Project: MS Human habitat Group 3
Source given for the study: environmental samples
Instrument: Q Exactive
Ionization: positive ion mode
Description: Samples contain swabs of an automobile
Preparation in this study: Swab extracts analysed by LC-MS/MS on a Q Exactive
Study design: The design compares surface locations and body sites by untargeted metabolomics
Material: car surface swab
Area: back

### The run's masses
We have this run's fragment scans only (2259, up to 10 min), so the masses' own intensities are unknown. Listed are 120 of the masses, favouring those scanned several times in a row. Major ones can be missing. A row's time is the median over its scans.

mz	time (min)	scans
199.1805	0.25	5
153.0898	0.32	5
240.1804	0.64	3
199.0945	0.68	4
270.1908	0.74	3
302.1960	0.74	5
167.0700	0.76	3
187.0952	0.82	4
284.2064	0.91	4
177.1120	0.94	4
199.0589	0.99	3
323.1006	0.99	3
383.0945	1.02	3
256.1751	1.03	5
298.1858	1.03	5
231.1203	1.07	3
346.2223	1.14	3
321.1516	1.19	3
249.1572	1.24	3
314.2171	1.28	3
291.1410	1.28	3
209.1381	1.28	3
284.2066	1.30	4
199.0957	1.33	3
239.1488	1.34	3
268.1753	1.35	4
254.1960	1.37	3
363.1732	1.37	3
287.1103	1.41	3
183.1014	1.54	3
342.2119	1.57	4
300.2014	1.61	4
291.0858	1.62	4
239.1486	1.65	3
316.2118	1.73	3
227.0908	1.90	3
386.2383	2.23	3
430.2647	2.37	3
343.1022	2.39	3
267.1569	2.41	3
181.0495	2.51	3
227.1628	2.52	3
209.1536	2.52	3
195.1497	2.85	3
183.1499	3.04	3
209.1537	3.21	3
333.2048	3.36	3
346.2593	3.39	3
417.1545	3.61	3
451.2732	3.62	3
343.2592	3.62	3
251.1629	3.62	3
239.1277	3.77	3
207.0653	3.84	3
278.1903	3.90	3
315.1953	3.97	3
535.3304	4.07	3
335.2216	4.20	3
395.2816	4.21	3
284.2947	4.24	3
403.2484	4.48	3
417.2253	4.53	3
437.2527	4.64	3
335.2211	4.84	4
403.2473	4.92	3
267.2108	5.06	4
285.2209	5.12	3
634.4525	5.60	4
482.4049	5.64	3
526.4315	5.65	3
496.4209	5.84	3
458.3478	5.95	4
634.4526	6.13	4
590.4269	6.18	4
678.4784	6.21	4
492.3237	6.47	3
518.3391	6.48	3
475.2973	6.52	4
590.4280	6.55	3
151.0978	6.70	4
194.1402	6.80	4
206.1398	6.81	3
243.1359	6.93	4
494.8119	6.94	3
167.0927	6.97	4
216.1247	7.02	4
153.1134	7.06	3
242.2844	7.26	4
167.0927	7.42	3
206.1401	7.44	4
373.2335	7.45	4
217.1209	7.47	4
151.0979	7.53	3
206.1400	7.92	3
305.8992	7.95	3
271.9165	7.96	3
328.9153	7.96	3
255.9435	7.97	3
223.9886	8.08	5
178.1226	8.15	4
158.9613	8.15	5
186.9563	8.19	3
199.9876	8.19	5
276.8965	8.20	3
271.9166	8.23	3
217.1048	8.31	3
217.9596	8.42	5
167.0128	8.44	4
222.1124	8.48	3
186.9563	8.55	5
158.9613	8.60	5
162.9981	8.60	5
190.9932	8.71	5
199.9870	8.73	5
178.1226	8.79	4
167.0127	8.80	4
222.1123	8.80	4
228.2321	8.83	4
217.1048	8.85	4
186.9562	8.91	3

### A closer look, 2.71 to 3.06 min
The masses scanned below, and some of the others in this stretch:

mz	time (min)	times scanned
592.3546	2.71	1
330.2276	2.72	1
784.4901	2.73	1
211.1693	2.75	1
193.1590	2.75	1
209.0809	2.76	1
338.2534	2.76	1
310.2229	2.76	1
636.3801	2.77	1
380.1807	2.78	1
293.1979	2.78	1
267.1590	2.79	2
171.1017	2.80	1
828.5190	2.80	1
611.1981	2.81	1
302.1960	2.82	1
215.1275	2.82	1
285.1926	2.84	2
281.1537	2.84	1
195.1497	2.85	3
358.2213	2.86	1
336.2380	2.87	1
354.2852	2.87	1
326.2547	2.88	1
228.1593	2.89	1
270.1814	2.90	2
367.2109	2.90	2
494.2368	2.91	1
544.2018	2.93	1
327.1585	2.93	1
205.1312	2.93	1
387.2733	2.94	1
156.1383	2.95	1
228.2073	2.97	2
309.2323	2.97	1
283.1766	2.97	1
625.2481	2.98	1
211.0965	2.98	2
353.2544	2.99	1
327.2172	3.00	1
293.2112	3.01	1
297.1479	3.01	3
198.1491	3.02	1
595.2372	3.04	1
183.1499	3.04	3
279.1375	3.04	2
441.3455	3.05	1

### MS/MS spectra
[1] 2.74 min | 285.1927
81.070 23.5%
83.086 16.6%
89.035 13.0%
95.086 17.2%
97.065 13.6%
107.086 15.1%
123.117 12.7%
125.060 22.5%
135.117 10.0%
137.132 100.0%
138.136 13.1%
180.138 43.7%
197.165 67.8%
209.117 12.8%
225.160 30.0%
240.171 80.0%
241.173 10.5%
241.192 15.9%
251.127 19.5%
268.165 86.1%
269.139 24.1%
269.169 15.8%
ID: Mass differences fit NH3 to 268.165, CH3NO to 240.171. Fragments with one fitting formula: 137.132 C10H17+, 107.086 C8H11+, 95.086 C7H11+, 83.086 C6H11+, 81.070 C6H9+. Ranked ion formulas (unconfirmed): C13H25N4O3+, score 0.89. If right, neutral C13H24N4O3, [M+H]+. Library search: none.

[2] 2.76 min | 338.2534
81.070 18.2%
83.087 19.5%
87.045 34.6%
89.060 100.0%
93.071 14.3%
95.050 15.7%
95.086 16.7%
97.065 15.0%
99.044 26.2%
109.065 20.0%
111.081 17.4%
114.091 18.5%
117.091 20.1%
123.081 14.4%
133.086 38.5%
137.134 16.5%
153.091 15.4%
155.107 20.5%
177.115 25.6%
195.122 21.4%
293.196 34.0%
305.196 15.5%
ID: Mass differences fit C2H7N to 293.196. Best ion formula, uncertain: C16H36NO6+. Confidence 0.60.

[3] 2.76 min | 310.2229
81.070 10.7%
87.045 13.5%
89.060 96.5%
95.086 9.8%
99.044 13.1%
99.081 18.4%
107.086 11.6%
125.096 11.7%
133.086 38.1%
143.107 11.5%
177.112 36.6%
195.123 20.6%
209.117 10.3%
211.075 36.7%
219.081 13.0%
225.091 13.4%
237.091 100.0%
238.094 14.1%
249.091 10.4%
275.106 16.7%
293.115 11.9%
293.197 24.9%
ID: Mass differences fit NH3 to 293.197. Fragments with one fitting formula: 107.086 C8H11+, 99.081 C6H11O+, 99.044 C5H7O2+, 89.060 C4H9O2+, 87.045 C4H7O2+. Commonly read as 89.060 (polyethylene glycol unit), though other structures fit. No formula scored well. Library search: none.

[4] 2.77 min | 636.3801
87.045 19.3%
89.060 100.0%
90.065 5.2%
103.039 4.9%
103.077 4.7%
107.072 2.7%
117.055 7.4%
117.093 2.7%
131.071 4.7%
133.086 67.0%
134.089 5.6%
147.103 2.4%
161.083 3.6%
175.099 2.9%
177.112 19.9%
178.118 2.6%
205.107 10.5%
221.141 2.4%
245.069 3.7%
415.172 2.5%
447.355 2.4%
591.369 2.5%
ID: Peaks explained: 177.112 C8H17O4+, 89.060 C4H9O2+. Likely formula C27H54O15 ([M+NH4]+, ion C27H58NO15+). Confidence 0.97. Likely class: Carboxylic acids and derivatives.
Candidates for C27H54O15 [M+NH4]+, with the chance of each: O=C(O)CCOCCOCCOCCOCCOCCOCCOCCOCCOCCOCCOCCOCCO: 0.18 | COC(=O)COCCOCCOCCOCCOCCOCCOCCOCCOCCOCCOCCOCCO: 0.13 | O=COCCOCCOCCOCCOCCOCCOCCOCCOCCOCCOCCOCCOCCO (in silico): 0.05 | something else: 0.64

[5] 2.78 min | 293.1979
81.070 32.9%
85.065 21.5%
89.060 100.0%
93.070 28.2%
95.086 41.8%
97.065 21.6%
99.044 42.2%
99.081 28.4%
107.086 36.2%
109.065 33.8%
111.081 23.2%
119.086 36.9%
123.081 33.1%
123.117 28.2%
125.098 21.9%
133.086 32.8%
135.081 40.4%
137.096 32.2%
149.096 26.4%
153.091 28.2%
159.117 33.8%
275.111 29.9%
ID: Fragments with one fitting formula: 159.117 C12H15+, 119.086 C9H11+, 107.086 C8H11+, 95.086 C7H11+, 89.060 C4H9O2+. Commonly read as 89.060 (polyethylene glycol unit), though other structures fit. No formula scored well. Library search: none.

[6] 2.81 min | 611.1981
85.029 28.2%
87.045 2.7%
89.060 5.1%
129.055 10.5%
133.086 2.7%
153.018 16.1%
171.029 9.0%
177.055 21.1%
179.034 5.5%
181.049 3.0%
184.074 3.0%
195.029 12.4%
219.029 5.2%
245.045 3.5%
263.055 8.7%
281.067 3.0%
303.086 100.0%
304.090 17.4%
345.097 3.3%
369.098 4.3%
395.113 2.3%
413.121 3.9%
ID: Tentatively Hesperidin, COc1ccc(C2CC(=O)c3c(O)cc(OC4OC(COC5OC(C)C(O)C(O)C5O)C(O)C(O)C4O)cc3O2)cc1O or a related isomer (C28H34O15, [M+H]+). Confidence 0.51. Likely class: Flavonoids.

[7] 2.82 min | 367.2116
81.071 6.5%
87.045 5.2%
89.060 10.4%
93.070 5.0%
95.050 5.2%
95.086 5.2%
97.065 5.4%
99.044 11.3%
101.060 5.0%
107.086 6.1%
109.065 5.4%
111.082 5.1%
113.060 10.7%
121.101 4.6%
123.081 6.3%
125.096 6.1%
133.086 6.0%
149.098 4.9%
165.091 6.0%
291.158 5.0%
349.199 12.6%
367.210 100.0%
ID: Best ion formula, uncertain: C18H32NaO6+. Confidence 0.72.

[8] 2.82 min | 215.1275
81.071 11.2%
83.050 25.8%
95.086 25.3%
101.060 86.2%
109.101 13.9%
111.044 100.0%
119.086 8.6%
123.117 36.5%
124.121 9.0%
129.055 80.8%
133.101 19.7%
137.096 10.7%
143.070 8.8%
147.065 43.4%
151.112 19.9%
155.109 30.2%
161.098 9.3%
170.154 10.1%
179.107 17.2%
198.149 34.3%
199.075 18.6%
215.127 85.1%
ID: Mass differences fit 2 H2O to 179.107, CH2O2 + H2O to 151.112, C5H8 to 147.065. Likely formula C11H18O4 ([M+H]+, ion C11H19O4+). Confidence 0.75.

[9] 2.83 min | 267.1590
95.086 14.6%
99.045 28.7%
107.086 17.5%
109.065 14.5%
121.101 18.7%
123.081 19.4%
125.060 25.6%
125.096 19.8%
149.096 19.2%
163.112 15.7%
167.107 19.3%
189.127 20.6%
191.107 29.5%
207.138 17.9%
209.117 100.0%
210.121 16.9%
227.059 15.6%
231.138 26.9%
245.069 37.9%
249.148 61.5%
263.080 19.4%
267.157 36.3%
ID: Mass differences fit H2O to 249.148, 2 H2O to 231.138, C2H4O2 to 207.138, C6H10O4 to 121.101. Likely formula C15H22O4 ([M+H]+, ion C15H23O4+). Confidence 0.80.

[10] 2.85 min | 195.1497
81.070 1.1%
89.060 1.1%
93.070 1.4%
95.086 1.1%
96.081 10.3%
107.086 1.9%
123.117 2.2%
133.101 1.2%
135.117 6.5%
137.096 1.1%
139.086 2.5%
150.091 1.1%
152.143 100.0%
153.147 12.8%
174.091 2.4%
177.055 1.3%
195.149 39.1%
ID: Mass differences fit HNCO to 152.143. Fragments with one fitting formula: 152.143 C10H18N+, 135.117 C10H15+, 96.081 C6H10N+. Ranked ion formulas (unconfirmed): C11H19N2O+, score 0.72. If right, neutral C11H18N2O, [M+H]+. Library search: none.

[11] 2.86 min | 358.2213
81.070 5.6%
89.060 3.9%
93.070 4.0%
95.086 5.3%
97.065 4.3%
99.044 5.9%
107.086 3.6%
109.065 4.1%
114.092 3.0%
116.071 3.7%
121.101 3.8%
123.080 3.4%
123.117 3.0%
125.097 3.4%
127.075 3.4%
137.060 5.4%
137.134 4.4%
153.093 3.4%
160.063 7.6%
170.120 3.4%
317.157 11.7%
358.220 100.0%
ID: Fragments with one fitting formula: 109.065 C7H9O+, 99.044 C5H7O2+, 97.065 C6H9O+, 95.086 C7H11+, 81.070 C6H9+. No formula scored well. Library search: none.

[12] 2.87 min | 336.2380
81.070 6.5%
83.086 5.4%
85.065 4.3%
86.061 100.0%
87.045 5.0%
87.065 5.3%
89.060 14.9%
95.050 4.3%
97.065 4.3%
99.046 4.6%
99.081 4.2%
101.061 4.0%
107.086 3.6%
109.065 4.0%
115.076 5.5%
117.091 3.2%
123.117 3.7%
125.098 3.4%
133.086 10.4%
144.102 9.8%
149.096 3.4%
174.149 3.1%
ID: Best ion formula, uncertain: C16H34NO6+. Confidence 0.60.

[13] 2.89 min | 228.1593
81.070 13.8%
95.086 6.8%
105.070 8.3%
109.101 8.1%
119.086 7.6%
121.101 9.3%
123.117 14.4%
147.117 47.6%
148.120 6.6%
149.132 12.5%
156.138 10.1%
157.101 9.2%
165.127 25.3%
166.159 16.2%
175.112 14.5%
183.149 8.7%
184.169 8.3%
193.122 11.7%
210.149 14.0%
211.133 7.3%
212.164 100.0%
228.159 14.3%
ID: Mass differences fit H2O to 210.149, H2O + NH3 to 193.122. Composition C12H22NO3+; not identified further. Confidence 1.00.

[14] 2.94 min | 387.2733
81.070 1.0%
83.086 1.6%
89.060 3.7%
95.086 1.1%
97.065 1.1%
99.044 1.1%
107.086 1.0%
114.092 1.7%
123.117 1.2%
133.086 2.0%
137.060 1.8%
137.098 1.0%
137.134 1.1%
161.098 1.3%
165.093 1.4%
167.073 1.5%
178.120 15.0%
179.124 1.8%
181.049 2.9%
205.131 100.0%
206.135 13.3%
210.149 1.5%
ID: Assigned product ions: 205.131 C10H18N2NaO+, 178.120 C9H17NNaO+. Composition C20H36N4NaO2+; not identified further. Confidence 0.98.

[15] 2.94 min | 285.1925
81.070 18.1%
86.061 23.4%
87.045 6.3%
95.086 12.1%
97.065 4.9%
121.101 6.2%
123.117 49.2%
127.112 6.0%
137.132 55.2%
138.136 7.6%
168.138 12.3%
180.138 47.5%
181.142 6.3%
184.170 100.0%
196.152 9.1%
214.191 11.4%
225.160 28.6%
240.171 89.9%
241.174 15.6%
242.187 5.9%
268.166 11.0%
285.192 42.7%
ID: Fragment formulas: 240.171 C12H22N3O2+, 184.170 C11H22NO+, 137.132 C10H17+. Formula C13H24N4O3 ([M+H]+), rings plus double bonds: 4. No structure assigned.

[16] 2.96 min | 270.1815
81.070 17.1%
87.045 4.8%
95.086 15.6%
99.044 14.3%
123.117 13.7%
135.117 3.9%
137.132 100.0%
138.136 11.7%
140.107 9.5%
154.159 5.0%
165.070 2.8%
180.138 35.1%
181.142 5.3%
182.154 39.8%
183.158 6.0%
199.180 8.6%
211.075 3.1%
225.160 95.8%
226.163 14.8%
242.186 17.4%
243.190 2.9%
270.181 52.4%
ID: Mass differences fit CO to 242.186, CH3NO to 225.160. Fragments with one fitting formula: 137.132 C10H17+, 123.117 C9H15+, 99.044 C5H7O2+, 95.086 C7H11+, 81.070 C6H9+. Ranked ion formulas (unconfirmed): C13H24N3O3+, score 0.30. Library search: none.

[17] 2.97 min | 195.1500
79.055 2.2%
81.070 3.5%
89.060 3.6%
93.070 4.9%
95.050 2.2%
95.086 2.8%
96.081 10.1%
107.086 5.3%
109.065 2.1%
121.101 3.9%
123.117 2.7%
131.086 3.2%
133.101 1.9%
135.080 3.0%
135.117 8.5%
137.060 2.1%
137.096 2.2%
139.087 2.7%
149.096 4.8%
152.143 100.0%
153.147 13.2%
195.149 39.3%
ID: Mass differences fit HNCO to 152.143. Best ion formula, uncertain: C11H19N2O+. The call may need more than this one scan. Confidence 0.60.

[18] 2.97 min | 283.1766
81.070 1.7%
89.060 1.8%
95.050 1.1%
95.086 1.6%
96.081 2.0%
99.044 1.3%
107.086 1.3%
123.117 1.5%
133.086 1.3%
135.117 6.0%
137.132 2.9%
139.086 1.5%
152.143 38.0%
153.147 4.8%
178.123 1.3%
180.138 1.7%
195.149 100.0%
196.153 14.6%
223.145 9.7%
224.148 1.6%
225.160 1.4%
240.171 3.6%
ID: Fragments with one fitting formula: 152.143 C10H18N+, 135.117 C10H15+. Ranked ion formulas (unconfirmed): C13H23N4O3+, score 0.34. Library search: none.

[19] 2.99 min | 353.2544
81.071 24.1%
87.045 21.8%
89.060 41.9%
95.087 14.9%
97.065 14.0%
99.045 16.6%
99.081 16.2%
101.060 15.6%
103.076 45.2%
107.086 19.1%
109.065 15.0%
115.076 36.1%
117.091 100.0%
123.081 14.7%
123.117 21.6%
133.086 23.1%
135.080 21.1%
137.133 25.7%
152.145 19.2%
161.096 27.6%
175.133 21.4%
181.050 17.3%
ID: Best ion formula, uncertain: C18H33N4O3+. Another ion of the same compound would help confirm this. Confidence 0.65.

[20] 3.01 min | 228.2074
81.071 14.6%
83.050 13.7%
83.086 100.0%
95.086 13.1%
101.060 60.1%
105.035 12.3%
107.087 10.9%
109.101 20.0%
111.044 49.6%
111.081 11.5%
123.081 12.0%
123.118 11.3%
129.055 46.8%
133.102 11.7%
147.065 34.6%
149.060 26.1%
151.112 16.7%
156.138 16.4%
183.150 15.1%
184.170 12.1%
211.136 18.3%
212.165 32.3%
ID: Mass differences fit C2H7N to 183.150. Best ion formula, uncertain: C12H26N3O+. The call may need more than this one scan. Some main peaks are unassigned, so the spectrum may be mixed.

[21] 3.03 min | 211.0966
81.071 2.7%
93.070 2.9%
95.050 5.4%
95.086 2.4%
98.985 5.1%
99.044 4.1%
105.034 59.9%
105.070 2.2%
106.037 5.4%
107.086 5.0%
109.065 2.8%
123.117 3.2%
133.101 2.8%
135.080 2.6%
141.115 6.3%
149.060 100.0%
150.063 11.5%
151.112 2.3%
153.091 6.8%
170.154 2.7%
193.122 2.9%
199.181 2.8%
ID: Assigned ions: 149.060 C9H9O2+, 105.034 C7H5O+. Likely 2-(2-Hydroxyethoxy)ethyl benzoate, O=C(OCCOCCO)c1ccccc1 (C11H14O4, [M+H]+). Confidence 0.73. Likely class: Benzene and substituted derivatives.
Candidates for C11H14O4 [M+H]+, with the chance of each: 2-(2-Hydroxyethoxy)ethyl benzoate, O=C(OCCOCCO)c1ccccc1: 0.73 | something else: 0.27

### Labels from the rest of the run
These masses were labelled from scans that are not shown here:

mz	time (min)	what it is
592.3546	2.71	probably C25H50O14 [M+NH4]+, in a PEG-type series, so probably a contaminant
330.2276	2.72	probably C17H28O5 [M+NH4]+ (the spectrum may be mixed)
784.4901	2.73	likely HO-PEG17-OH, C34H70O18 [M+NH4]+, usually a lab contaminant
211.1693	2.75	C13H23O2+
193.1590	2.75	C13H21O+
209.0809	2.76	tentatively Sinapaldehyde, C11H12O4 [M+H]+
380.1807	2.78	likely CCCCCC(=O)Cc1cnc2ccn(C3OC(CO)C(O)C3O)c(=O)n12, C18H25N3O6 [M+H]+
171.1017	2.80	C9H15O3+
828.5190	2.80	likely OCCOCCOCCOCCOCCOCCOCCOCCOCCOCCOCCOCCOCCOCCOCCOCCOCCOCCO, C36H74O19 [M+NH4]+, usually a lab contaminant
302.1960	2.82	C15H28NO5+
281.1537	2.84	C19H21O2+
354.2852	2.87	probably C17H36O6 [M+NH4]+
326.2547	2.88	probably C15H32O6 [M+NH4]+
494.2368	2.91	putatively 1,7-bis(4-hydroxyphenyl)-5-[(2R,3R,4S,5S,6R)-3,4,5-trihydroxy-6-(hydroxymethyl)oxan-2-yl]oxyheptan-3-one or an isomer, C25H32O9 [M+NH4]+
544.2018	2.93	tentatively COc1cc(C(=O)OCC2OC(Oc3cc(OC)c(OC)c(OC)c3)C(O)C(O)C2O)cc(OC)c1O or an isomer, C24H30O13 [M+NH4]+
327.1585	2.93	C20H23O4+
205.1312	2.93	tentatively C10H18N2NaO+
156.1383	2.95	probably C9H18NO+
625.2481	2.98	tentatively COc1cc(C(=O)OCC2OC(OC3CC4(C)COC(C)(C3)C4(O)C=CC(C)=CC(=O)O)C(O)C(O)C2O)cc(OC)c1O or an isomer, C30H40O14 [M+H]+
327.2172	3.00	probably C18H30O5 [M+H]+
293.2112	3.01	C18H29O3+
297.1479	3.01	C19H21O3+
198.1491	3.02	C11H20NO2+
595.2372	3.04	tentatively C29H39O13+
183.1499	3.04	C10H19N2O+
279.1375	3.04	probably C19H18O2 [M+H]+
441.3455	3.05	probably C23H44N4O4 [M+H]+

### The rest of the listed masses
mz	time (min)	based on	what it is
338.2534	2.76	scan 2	tentatively C16H36NO6+
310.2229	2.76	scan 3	unassigned
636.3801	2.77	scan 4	probably C27H54O15 [M+NH4]+, in a PEG-type series, so probably a contaminant
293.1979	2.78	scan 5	unassigned
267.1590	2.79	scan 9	probably C15H22O4 [M+H]+
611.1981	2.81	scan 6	tentatively Hesperidin or an isomer, C28H34O15 [M+H]+
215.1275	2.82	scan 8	probably C11H18O4 [M+H]+
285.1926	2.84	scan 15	probably C13H24N4O3 [M+H]+
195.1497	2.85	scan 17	tentatively C11H19N2O+
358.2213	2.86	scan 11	unassigned
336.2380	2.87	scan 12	tentatively C16H34NO6+
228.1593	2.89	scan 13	C12H22NO3+
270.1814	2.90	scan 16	unassigned
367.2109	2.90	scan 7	tentatively C18H32NaO6+
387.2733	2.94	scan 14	C20H36N4NaO2+
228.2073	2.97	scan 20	tentatively C12H26N3O+ (the spectrum may be mixed)
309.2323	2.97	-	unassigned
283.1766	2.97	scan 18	unassigned
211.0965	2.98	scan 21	likely 2-(2-Hydroxyethoxy)ethyl benzoate, C11H14O4 [M+H]+, usually a lab contaminant
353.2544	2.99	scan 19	tentatively C18H33N4O3+